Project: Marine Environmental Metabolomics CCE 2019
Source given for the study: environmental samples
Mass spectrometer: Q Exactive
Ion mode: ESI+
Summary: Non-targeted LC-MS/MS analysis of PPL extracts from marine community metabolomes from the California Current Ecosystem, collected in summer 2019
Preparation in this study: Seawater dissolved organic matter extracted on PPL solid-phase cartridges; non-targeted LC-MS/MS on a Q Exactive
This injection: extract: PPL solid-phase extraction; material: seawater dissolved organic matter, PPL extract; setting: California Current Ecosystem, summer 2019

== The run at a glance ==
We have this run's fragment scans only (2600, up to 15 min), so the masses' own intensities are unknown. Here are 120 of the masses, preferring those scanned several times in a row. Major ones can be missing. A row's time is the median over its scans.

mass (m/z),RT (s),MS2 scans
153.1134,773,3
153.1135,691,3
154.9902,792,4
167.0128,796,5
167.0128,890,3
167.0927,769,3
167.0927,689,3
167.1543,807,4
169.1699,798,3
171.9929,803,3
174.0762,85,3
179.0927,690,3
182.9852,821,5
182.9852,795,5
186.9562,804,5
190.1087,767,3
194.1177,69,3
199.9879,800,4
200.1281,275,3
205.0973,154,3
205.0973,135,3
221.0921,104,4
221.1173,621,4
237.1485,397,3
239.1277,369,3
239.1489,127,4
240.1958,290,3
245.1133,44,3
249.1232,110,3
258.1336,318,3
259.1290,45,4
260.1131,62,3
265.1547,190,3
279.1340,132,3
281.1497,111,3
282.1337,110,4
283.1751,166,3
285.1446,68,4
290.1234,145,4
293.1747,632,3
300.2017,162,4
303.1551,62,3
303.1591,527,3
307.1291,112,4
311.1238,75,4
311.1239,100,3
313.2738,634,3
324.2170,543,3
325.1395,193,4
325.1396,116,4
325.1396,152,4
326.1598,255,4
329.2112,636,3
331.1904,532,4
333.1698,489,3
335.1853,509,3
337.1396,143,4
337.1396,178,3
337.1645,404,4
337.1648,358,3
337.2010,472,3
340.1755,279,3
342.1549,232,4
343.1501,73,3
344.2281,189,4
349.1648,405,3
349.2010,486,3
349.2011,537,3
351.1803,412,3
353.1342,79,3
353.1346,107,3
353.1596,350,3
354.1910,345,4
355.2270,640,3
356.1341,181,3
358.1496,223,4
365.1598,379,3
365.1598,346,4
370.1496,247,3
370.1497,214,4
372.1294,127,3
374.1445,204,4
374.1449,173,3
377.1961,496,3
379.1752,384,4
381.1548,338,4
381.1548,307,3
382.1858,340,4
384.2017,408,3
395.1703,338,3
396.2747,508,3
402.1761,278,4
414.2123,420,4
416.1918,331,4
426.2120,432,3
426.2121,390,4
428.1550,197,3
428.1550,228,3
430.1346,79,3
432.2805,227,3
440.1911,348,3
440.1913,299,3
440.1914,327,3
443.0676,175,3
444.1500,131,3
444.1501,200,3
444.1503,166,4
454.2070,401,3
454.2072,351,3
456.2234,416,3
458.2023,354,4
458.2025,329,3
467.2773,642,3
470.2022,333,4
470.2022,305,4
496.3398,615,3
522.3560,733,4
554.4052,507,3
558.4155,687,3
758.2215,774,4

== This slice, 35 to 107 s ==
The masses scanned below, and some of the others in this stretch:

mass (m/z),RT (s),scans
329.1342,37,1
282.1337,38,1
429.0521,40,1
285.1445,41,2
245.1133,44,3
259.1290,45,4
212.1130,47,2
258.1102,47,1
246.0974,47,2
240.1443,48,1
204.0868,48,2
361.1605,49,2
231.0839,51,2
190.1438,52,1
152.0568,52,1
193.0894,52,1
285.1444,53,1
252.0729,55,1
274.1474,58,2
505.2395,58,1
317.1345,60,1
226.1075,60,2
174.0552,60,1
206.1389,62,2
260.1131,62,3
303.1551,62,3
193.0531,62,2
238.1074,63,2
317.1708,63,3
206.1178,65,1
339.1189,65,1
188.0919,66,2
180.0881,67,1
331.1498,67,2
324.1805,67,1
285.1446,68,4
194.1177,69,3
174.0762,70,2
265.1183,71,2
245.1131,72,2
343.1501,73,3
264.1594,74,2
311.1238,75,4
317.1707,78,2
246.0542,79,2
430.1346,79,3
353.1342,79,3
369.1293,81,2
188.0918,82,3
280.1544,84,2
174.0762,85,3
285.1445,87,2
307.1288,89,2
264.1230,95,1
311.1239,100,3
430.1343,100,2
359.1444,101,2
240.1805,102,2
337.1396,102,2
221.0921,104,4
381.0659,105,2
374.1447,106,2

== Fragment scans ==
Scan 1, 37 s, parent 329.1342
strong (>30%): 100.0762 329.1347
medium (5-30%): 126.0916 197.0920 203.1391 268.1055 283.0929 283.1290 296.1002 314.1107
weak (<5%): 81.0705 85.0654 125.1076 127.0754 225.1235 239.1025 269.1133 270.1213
C14H21N2O7+; most likely C14H20N2O7 as [M+H]+. No structure assigned. (p = 0.78).
Possible structures for C14H20N2O7 [M+H]+ (probability):
- 0.10 CC=C(NC1=C(OC)C(=NCC(=O)O)CC(O)(CO)C1)C(=O)O
- 0.90 other
Peak formulas, by exact mass:
- 81.0705 C6H9+
- 85.0654 C5H9O+
- 100.0762 C5H10NO+
- 125.1076 C7H13N2+
- 126.0916 C7H12NO+
- 127.0754 C7H11O2+
- 197.0920 C9H13N2O3+
- 225.1235 C11H17N2O3+
- 239.1025 C11H15N2O4+ (C3H6O3 lost)
- 268.1055 C12H16N2O5+•
- 269.1133 C12H17N2O5+ (C2H4O2 lost)
- 283.0929 C12H15N2O6+ (C2H6O lost)
- 283.1290 C13H19N2O5+ (CH2O2 lost)
- 296.1002 C13H16N2O6+•
- 314.1107 C13H18N2O7+•
- 329.1347 C14H21N2O7+ precursor

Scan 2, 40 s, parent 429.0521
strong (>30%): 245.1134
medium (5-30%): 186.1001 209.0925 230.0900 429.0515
Candidate ion formulas, none certain: C17H18ClN2O7S+, score 0.19.

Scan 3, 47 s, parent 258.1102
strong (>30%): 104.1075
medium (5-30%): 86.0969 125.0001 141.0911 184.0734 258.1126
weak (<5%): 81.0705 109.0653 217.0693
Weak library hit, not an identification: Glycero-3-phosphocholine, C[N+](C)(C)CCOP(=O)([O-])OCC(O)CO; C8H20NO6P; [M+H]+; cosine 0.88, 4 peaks. Candidate ion formulas, none certain: C8H21NO6P+, score 0.53; C10H21KNO4+, score 0.23; C13H17NNaO3+, score 0.11. Assuming C8H21NO6P+: fragment formulas: 184.0734 C5H15NO4P+, 141.0911 C8H13O2+, 125.0001 C2H6O4P+, 109.0653 C7H9O+, 104.1075 C5H14NO+, 86.0969 C5H12N+, 81.0705 C6H9+.

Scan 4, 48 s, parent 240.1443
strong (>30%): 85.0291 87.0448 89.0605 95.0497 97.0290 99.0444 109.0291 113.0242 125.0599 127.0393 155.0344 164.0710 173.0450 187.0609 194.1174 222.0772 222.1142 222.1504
Tentative composition C9H22NO6+. This ion alone may not settle the call. (p = 0.64).
Peak formulas, by exact mass:
- 85.0291 C4H5O2+
- 87.0448 C4H7O2+
- 89.0605 C4H9O2+
- 95.0497 C6H7O+
- 97.0290 C5H5O2+
- 99.0444 C5H7O2+
- 109.0291 C6H5O2+
- 113.0242 C5H5O3+
- 125.0599 C7H9O2+
- 127.0393 C6H7O3+

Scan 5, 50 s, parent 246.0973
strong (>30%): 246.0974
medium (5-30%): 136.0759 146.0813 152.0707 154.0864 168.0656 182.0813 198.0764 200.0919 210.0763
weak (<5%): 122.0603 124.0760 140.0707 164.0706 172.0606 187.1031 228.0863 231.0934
Tentatively Mycosporine glycine, COC1=C(NCC(=O)O)CC(O)(CO)CC1=O (C10H15NO6, [M+H]+). (p = 0.53). Likely class: Carboxylic acids and derivatives.
Possible structures for C10H15NO6 [M+H]+ (probability):
- 0.53 Mycosporine glycine, COC1=C(NCC(=O)O)CC(O)(CO)CC1=O
- 0.47 other
Peak formulas, by exact mass:
- 122.0603 C7H8NO+
- 124.0760 C7H10NO+
- 136.0759 C8H10NO+
- 140.0707 C7H10NO2+
- 146.0813 C6H12NO3+
- 152.0707 C8H10NO2+ (C2H6O4 lost)
- 154.0864 C8H12NO2+ (C2H4O4 lost)
- 164.0706 C9H10NO2+
- 168.0656 C8H10NO3+ (C2H6O3 lost)
- 172.0606 C7H10NO4+ (C3H6O2 lost)
- 182.0813 C9H12NO3+ (CH2O2 + H2O lost)
- 198.0764 C9H12NO4+ (CH4O2 lost)
- 200.0919 C9H14NO4+ (CH2O2 lost)
- 210.0763 C10H12NO4+ (2 H2O lost)
- 228.0863 C10H14NO5+ (H2O lost)
- 246.0974 C10H16NO6+ precursor

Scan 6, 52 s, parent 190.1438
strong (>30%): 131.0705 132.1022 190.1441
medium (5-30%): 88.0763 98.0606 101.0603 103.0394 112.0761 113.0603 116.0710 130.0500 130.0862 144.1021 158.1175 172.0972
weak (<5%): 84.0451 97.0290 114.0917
Composition C9H20NO3+; not identified further. (p = 0.99).
Peak formulas, by exact mass:
- 84.0451 C4H6NO+
- 88.0763 C4H10NO+
- 97.0290 C5H5O2+
- 98.0606 C5H8NO+
- 101.0603 C5H9O2+ (C4H11NO lost)
- 103.0394 C4H7O3+ (C5H13N lost)
- 112.0761 C6H10NO+
- 113.0603 C6H9O2+
- 114.0917 C6H12NO+ (C3H8O2 lost)
- 116.0710 C5H10NO2+ (C4H10O lost)
- 130.0862 C6H12NO2+ (C3H8O lost)
- 131.0705 C6H11O3+ (C3H9N lost)
- 132.1022 C6H14NO2+ (C3H6O lost)
- 144.1021 C7H14NO2+ (C2H6O lost)
- 158.1175 C8H16NO2+ (CH4O lost)
- 190.1441 C9H20NO3+ precursor

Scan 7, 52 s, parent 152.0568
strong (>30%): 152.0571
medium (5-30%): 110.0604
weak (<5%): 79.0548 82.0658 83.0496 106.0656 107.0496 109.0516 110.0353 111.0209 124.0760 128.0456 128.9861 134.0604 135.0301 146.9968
Composition C5H6N5O+; not identified further.

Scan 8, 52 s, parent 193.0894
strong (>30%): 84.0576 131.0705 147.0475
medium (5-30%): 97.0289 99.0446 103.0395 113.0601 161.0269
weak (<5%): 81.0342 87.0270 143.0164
Tentative composition C8H17O3S+. A better scan would help confirm this. (p = 0.83).
Possible structures for C8H17O3S [M]+ (probability):
- 0.10 COC(=O)CC(O)CC[S+](C)C (in silico)
- 0.90 other
Peak formulas, by exact mass:
- 97.0289 C5H5O2+
- 99.0446 C5H7O2+
- 103.0395 C4H7O3+ (C4H10S lost)
- 113.0601 C6H9O2+
- 131.0705 C6H11O3+ (C2H6S lost)
- 147.0475 C6H11O2S+ (C2H6O lost)

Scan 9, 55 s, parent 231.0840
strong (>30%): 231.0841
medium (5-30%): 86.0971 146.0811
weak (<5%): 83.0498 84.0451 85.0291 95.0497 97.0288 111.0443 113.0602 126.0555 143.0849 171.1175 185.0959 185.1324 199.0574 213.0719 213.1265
Mass differences fit CH4O to 199.0574. Fragments with one fitting formula: 171.1175 C13H15+, 126.0555 C6H8NO2+, 95.0497 C6H7O+.

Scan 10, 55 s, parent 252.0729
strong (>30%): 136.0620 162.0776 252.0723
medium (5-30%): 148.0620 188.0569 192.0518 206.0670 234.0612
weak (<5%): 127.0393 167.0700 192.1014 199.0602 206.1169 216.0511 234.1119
[M+H]+ of C9H9N5O4, probably 2-(9H-purin-6-ylamino)butanedioic acid, O=C(O)CC(Nc1ncnc2[nH]cnc12)C(=O)O. (p = 0.72). Likely class: Carboxylic acids and derivatives.
Possible structures for C9H9N5O4 [M+H]+ (probability):
- 0.72 2-(9H-purin-6-ylamino)butanedioic acid, O=C(O)CC(Nc1ncnc2[nH]cnc12)C(=O)O
- 0.28 other
Peak formulas, by exact mass:
- 127.0393 C6H7O3+
- 136.0620 C5H6N5+ protonated adenine
- 148.0620 C6H6N5+
- 162.0776 C7H8N5+ (C2H2O4 lost)
- 188.0569 C8H6N5O+ (CH2O2 + H2O lost)
- 192.0518 C7H6N5O2+ (*C(Nc1ncnc2[nH]cnc12)C(=O)O)
- 206.0670 C8H8N5O2+ (CH2O2 lost)
- 252.0723 C9H10N5O4+ precursor

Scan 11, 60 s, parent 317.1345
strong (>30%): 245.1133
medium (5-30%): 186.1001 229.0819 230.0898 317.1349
C13H21N2O7+; most likely C13H20N2O7 as [M+H]+. No structure assigned. (p = 0.94). Likely class: Carboxylic acids and derivatives.
Possible structures for C13H20N2O7 [M+H]+ (probability):
- 0.06 COC1=C(NCC(=O)O)CC(O)(CO)CC1=NC=C(O)CO (in silico)
- 0.05 COC1=C(NCC(=O)O)CC(O)(CO)CC1=NC(C)C(=O)O (in silico)
- 0.89 other
Peak formulas, by exact mass:
- 229.0819 C9H13N2O5+ (C4H8O2 lost)
- 245.1133 C10H17N2O5+ (C3H4O2 lost)
- 317.1349 C13H21N2O7+ precursor

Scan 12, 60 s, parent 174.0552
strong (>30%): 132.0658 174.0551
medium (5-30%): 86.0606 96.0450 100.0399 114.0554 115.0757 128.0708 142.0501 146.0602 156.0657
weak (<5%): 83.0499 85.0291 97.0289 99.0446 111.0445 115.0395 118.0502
Composition C10H8NO2+; not identified further.

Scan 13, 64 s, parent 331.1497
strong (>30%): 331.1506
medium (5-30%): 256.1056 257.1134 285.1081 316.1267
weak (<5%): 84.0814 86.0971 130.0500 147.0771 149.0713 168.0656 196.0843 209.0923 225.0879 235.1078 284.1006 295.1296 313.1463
C14H23N2O7+; most likely C14H22N2O7 as [M+H]+. No structure assigned. (p = 0.97). Likely class: Carboxylic acids and derivatives.
Peak formulas, by exact mass:
- 84.0814 C5H10N+
- 86.0971 C5H12N+
- 130.0500 C5H8NO3+
- 147.0771 C5H11N2O3+
- 149.0713 C8H9N2O+
- 168.0656 C8H10NO3+
- 209.0923 C10H13N2O3+
- 225.0879 C10H13N2O4+
- 235.1078 C12H15N2O3+
- 256.1056 C11H16N2O5+•
- 257.1134 C11H17N2O5+ (C3H6O2 lost)
- 284.1006 C12H16N2O6+•
- 285.1081 C12H17N2O6+ (C2H6O lost)
- 295.1296 C14H19N2O5+ (2 H2O lost)
- 316.1267 C13H20N2O7+•
- 331.1506 C14H23N2O7+ precursor

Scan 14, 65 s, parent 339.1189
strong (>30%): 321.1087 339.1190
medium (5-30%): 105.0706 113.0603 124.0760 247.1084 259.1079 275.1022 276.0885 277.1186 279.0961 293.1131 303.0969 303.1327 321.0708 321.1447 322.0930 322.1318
C15H19N2O7+; most likely C15H18N2O7 as [M+H]+. No structure assigned. (p = 0.84).
Peak formulas, by exact mass:
- 105.0706 C8H9+
- 113.0603 C6H9O2+
- 124.0760 C7H10NO+
- 247.1084 C13H15N2O3+ (C2H4O4 lost)
- 259.1079 C14H15N2O3+ (CH4O4 lost)
- 277.1186 C14H17N2O4+ (CH2O3 lost)
- 293.1131 C14H17N2O5+ (CH2O2 lost)
- 321.1087 C15H17N2O6+ (H2O lost)
- 322.0930 C15H16NO7+ (NH3 lost)
- 339.1190 C15H19N2O7+ precursor

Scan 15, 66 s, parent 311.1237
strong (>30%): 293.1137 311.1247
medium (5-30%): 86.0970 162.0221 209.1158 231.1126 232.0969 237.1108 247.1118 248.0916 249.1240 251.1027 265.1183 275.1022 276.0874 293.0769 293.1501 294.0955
C14H19N2O6+; most likely C14H18N2O6 as [M+H]+. No structure assigned. (p = 0.82).
Peak formulas, by exact mass:
- 86.0970 C5H12N+
- 231.1126 C13H15N2O2+ (CH4O4 lost)
- 232.0969 C13H14NO3+ (CH5NO3 lost)
- 248.0916 C13H14NO4+ (CH5NO2 lost)
- 249.1240 C13H17N2O3+ (CH2O3 lost)
- 251.1027 C12H15N2O4+ (C2H4O2 lost)
- 265.1183 C13H17N2O4+ (CH2O2 lost)
- 276.0874 C14H14NO5+ (H2O + NH3 lost)
- 293.1137 C14H17N2O5+ (H2O lost)
- 311.1247 C14H19N2O6+ precursor

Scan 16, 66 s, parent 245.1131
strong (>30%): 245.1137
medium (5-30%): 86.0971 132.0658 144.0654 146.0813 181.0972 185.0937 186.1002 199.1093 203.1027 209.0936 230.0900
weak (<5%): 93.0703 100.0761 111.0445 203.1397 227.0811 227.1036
Tentatively palythine, COC1C(=N)CC(O)(CO)CC1=NCC(=O)O (C10H16N2O5, [M+H]+). (p = 0.62). Likely class: Carboxylic acids and derivatives.
Possible structures for C10H16N2O5 [M+H]+ (probability):
- 0.62 palythine, COC1C(=N)CC(O)(CO)CC1=NCC(=O)O
- 0.38 other
Peak formulas, by exact mass:
- 86.0971 C5H12N+
- 93.0703 C7H9+
- 100.0761 C5H10NO+
- 111.0445 C6H7O2+
- 132.0658 C5H10NO3+
- 144.0654 C6H10NO3+
- 146.0813 C6H12NO3+ (C4H5NO2 lost)
- 181.0972 C9H13N2O2+ (CH2O2 + H2O lost)
- 203.1027 C8H15N2O4+ (C2H2O lost)
- 227.1036 C10H15N2O4+ (H2O lost)
- 230.0900 C9H14N2O5+•
- 245.1137 C10H17N2O5+ precursor

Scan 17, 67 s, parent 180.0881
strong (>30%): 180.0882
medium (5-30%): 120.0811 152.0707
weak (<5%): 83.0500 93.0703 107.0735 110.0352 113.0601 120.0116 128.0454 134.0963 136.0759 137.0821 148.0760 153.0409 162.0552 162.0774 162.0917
C7H10N5O+; most likely C7H9N5O as [M+H]+. No structure assigned.

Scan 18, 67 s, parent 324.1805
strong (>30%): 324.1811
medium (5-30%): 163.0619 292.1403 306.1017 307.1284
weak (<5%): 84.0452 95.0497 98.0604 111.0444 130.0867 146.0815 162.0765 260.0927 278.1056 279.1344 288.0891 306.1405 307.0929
Tentative composition C17H26NO5+. A better scan would help confirm this.

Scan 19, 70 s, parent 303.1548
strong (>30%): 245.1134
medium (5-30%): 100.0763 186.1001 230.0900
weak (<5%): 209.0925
C13H23N2O6+; most likely C13H22N2O6 as [M+H]+. No structure assigned. (p = 0.95).
Possible structures for C13H22N2O6 [M+H]+ (probability):
- 0.45 Palythinol, COC1=C(NCC(=O)O)CC(O)(CO)CC1=NC(C)CO
- 0.10 COC1=C(NCC(C)O)CC(O)(CO)CC1=NCC(=O)O
- 0.45 other
Peak formulas, by exact mass:
- 100.0763 C5H10NO+
- 230.0900 C9H14N2O5+•
- 245.1134 C10H17N2O5+ (C3H6O lost)

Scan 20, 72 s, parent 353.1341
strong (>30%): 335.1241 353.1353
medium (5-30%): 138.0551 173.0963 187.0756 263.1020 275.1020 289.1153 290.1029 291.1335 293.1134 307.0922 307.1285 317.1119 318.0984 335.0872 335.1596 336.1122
Tentative composition C16H21N2O7+. (p = 0.60).
Peak formulas, by exact mass:
- 138.0551 C7H8NO2+
- 173.0963 C12H13O+
- 187.0756 C12H11O2+
- 289.1153 C12H19NO7+•
- 290.1029 C15H16NO5+ (CH5NO2 lost)
- 293.1134 C14H17N2O5+ (C2H4O2 lost)
- 318.0984 C16H16NO6+ (H2O + NH3 lost)
- 335.1241 C16H19N2O6+ (H2O lost)
- 353.1353 C16H21N2O7+ precursor

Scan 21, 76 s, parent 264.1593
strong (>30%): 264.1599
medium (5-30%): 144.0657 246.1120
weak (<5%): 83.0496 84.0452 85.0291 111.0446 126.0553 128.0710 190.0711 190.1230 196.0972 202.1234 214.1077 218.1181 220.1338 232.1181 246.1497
Tentative composition C15H22NO3+. (p = 0.76).
Peak formulas, by exact mass:
- 83.0496 C5H7O+
- 84.0452 C4H6NO+
- 85.0291 C4H5O2+
- 111.0446 C6H7O2+
- 126.0553 C6H8NO2+
- 128.0710 C6H10NO2+
- 144.0657 C6H10NO3+
- 190.1230 C12H16NO+ (C3H6O2 lost)
- 196.0972 C10H14NO3+ (C5H8 lost)
- 202.1234 C13H16NO+ (C2H6O2 lost)
- 218.1181 C13H16NO2+ (C2H6O lost)
- 220.1338 C13H18NO2+ (C2H4O lost)
- 246.1497 C15H20NO2+ (H2O lost)
- 264.1599 C15H22NO3+ precursor

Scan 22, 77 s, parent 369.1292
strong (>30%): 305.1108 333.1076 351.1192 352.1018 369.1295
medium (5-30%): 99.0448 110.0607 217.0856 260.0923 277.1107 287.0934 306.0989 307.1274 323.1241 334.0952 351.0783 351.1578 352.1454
Composition C16H21N2O8+; not identified further. A better scan would help confirm this. (p = 0.92).
Peak formulas, by exact mass:
- 99.0448 C5H7O2+
- 110.0607 C6H8NO+
- 217.0856 C13H13O3+
- 260.0923 C14H14NO4+
- 305.1108 C12H19NO8+•
- 323.1241 C15H19N2O6+ (CH2O2 lost)
- 351.1192 C16H19N2O7+ (H2O lost)
- 369.1295 C16H21N2O8+ precursor

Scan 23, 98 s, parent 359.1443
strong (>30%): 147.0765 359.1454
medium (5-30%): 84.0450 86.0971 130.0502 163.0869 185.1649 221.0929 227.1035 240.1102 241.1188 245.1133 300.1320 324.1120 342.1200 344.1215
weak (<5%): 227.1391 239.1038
Tentative composition C15H23N2O8+. This ion alone may not settle the call. (p = 0.72).
Peak formulas, by exact mass:
- 84.0450 C4H6NO+
- 86.0971 C5H12N+
- 130.0502 C5H8NO3+
- 147.0765 C5H11N2O3+
- 163.0869 C9H11N2O+
- 221.0929 C11H13N2O3+
- 227.1035 C10H15N2O4+
- 227.1391 C11H19N2O3+
- 239.1038 C11H15N2O4+
- 240.1102 C11H16N2O4+•
- 241.1188 C11H17N2O4+
- 245.1133 C10H17N2O5+
- 300.1320 C13H20N2O6+•
- 342.1200 C15H20NO8+ (NH3 lost)
- 344.1215 C14H20N2O8+•
- 359.1454 C15H23N2O8+ precursor

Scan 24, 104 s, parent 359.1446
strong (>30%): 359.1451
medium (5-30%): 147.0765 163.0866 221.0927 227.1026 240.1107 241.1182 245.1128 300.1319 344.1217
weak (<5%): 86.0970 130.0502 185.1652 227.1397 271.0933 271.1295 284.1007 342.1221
Tentative composition C15H23N2O8+. (p = 0.57).
Peak formulas, by exact mass:
- 86.0970 C5H12N+
- 130.0502 C5H8NO3+
- 147.0765 C5H11N2O3+
- 163.0866 C9H11N2O+
- 221.0927 C11H13N2O3+
- 227.1026 C10H15N2O4+
- 227.1397 C11H19N2O3+
- 240.1107 C11H16N2O4+•
- 241.1182 C11H17N2O4+
- 245.1128 C10H17N2O5+
- 271.0933 C11H15N2O6+ (C4H8O2 lost)
- 271.1295 C12H19N2O5+ (C3H4O3 lost)
- 284.1007 C12H16N2O6+•
- 300.1319 C13H20N2O6+•
- 344.1217 C14H20N2O8+•
- 359.1451 C15H23N2O8+ precursor

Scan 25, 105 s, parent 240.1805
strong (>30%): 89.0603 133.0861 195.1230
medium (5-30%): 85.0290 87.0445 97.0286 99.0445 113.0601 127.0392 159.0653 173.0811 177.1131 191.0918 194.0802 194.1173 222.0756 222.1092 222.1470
C10H26NO5+; most likely C10H22O5 as [M+NH4]+. No structure assigned. (p = 0.90).
Peak formulas, by exact mass:
- 85.0290 C4H5O2+
- 87.0445 C4H7O2+
- 89.0603 C4H9O2+
- 97.0286 C5H5O2+
- 99.0445 C5H7O2+
- 113.0601 C6H9O2+
- 177.1131 C8H17O4+
- 195.1230 C8H19O5+ (C2H7N lost)

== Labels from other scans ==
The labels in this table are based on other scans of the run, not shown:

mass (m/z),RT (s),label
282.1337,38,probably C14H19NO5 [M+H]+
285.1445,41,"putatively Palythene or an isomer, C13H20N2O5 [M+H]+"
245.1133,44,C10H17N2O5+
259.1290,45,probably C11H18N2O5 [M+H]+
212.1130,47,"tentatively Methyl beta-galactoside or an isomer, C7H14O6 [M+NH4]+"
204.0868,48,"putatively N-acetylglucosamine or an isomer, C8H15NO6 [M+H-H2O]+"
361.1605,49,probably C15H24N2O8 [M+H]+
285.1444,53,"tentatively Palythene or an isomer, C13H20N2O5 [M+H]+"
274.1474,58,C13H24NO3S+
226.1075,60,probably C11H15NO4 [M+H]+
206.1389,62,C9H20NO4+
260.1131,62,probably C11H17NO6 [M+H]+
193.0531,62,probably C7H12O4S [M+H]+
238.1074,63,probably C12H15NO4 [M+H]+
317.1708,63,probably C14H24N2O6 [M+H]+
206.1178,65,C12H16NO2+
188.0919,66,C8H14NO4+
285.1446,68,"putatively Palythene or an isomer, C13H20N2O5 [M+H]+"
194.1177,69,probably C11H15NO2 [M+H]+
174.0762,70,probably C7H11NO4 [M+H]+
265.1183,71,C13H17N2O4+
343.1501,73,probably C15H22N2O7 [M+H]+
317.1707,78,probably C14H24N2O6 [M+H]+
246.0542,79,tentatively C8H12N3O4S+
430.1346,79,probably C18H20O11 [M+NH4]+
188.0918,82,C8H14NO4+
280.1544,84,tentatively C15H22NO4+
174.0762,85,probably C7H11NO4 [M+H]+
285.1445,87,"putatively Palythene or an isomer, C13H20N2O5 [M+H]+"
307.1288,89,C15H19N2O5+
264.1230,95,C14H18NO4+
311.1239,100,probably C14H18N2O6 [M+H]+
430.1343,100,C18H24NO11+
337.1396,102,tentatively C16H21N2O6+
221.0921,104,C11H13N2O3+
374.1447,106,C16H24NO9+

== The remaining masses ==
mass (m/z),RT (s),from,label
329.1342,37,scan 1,probably C14H20N2O7 [M+H]+
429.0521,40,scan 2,unassigned
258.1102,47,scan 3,unassigned
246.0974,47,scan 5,"tentatively Mycosporine glycine, C10H15NO6 [M+H]+"
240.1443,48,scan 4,tentatively C9H22NO6+
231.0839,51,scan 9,unassigned
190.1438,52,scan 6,C9H20NO3+
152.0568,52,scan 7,probably C5H6N5O+
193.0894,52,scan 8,tentatively C8H17O3S+
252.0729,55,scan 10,"likely 2-(9H-purin-6-ylamino)butanedioic acid, C9H9N5O4 [M+H]+"
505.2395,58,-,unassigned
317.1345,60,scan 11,probably C13H20N2O7 [M+H]+
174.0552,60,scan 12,probably C10H8NO2+
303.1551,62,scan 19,probably C13H22N2O6 [M+H]+
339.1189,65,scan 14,probably C15H18N2O7 [M+H]+
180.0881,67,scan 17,probably C7H9N5O [M+H]+
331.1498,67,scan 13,probably C14H22N2O7 [M+H]+
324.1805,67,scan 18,tentatively C17H26NO5+
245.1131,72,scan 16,"tentatively palythine, C10H16N2O5 [M+H]+"
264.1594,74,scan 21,tentatively C15H22NO3+
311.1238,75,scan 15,probably C14H18N2O6 [M+H]+
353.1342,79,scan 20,tentatively C16H21N2O7+
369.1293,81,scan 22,probably C16H21N2O8+
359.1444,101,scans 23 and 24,tentatively C15H23N2O8+
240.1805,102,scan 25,probably C10H22O5 [M+NH4]+
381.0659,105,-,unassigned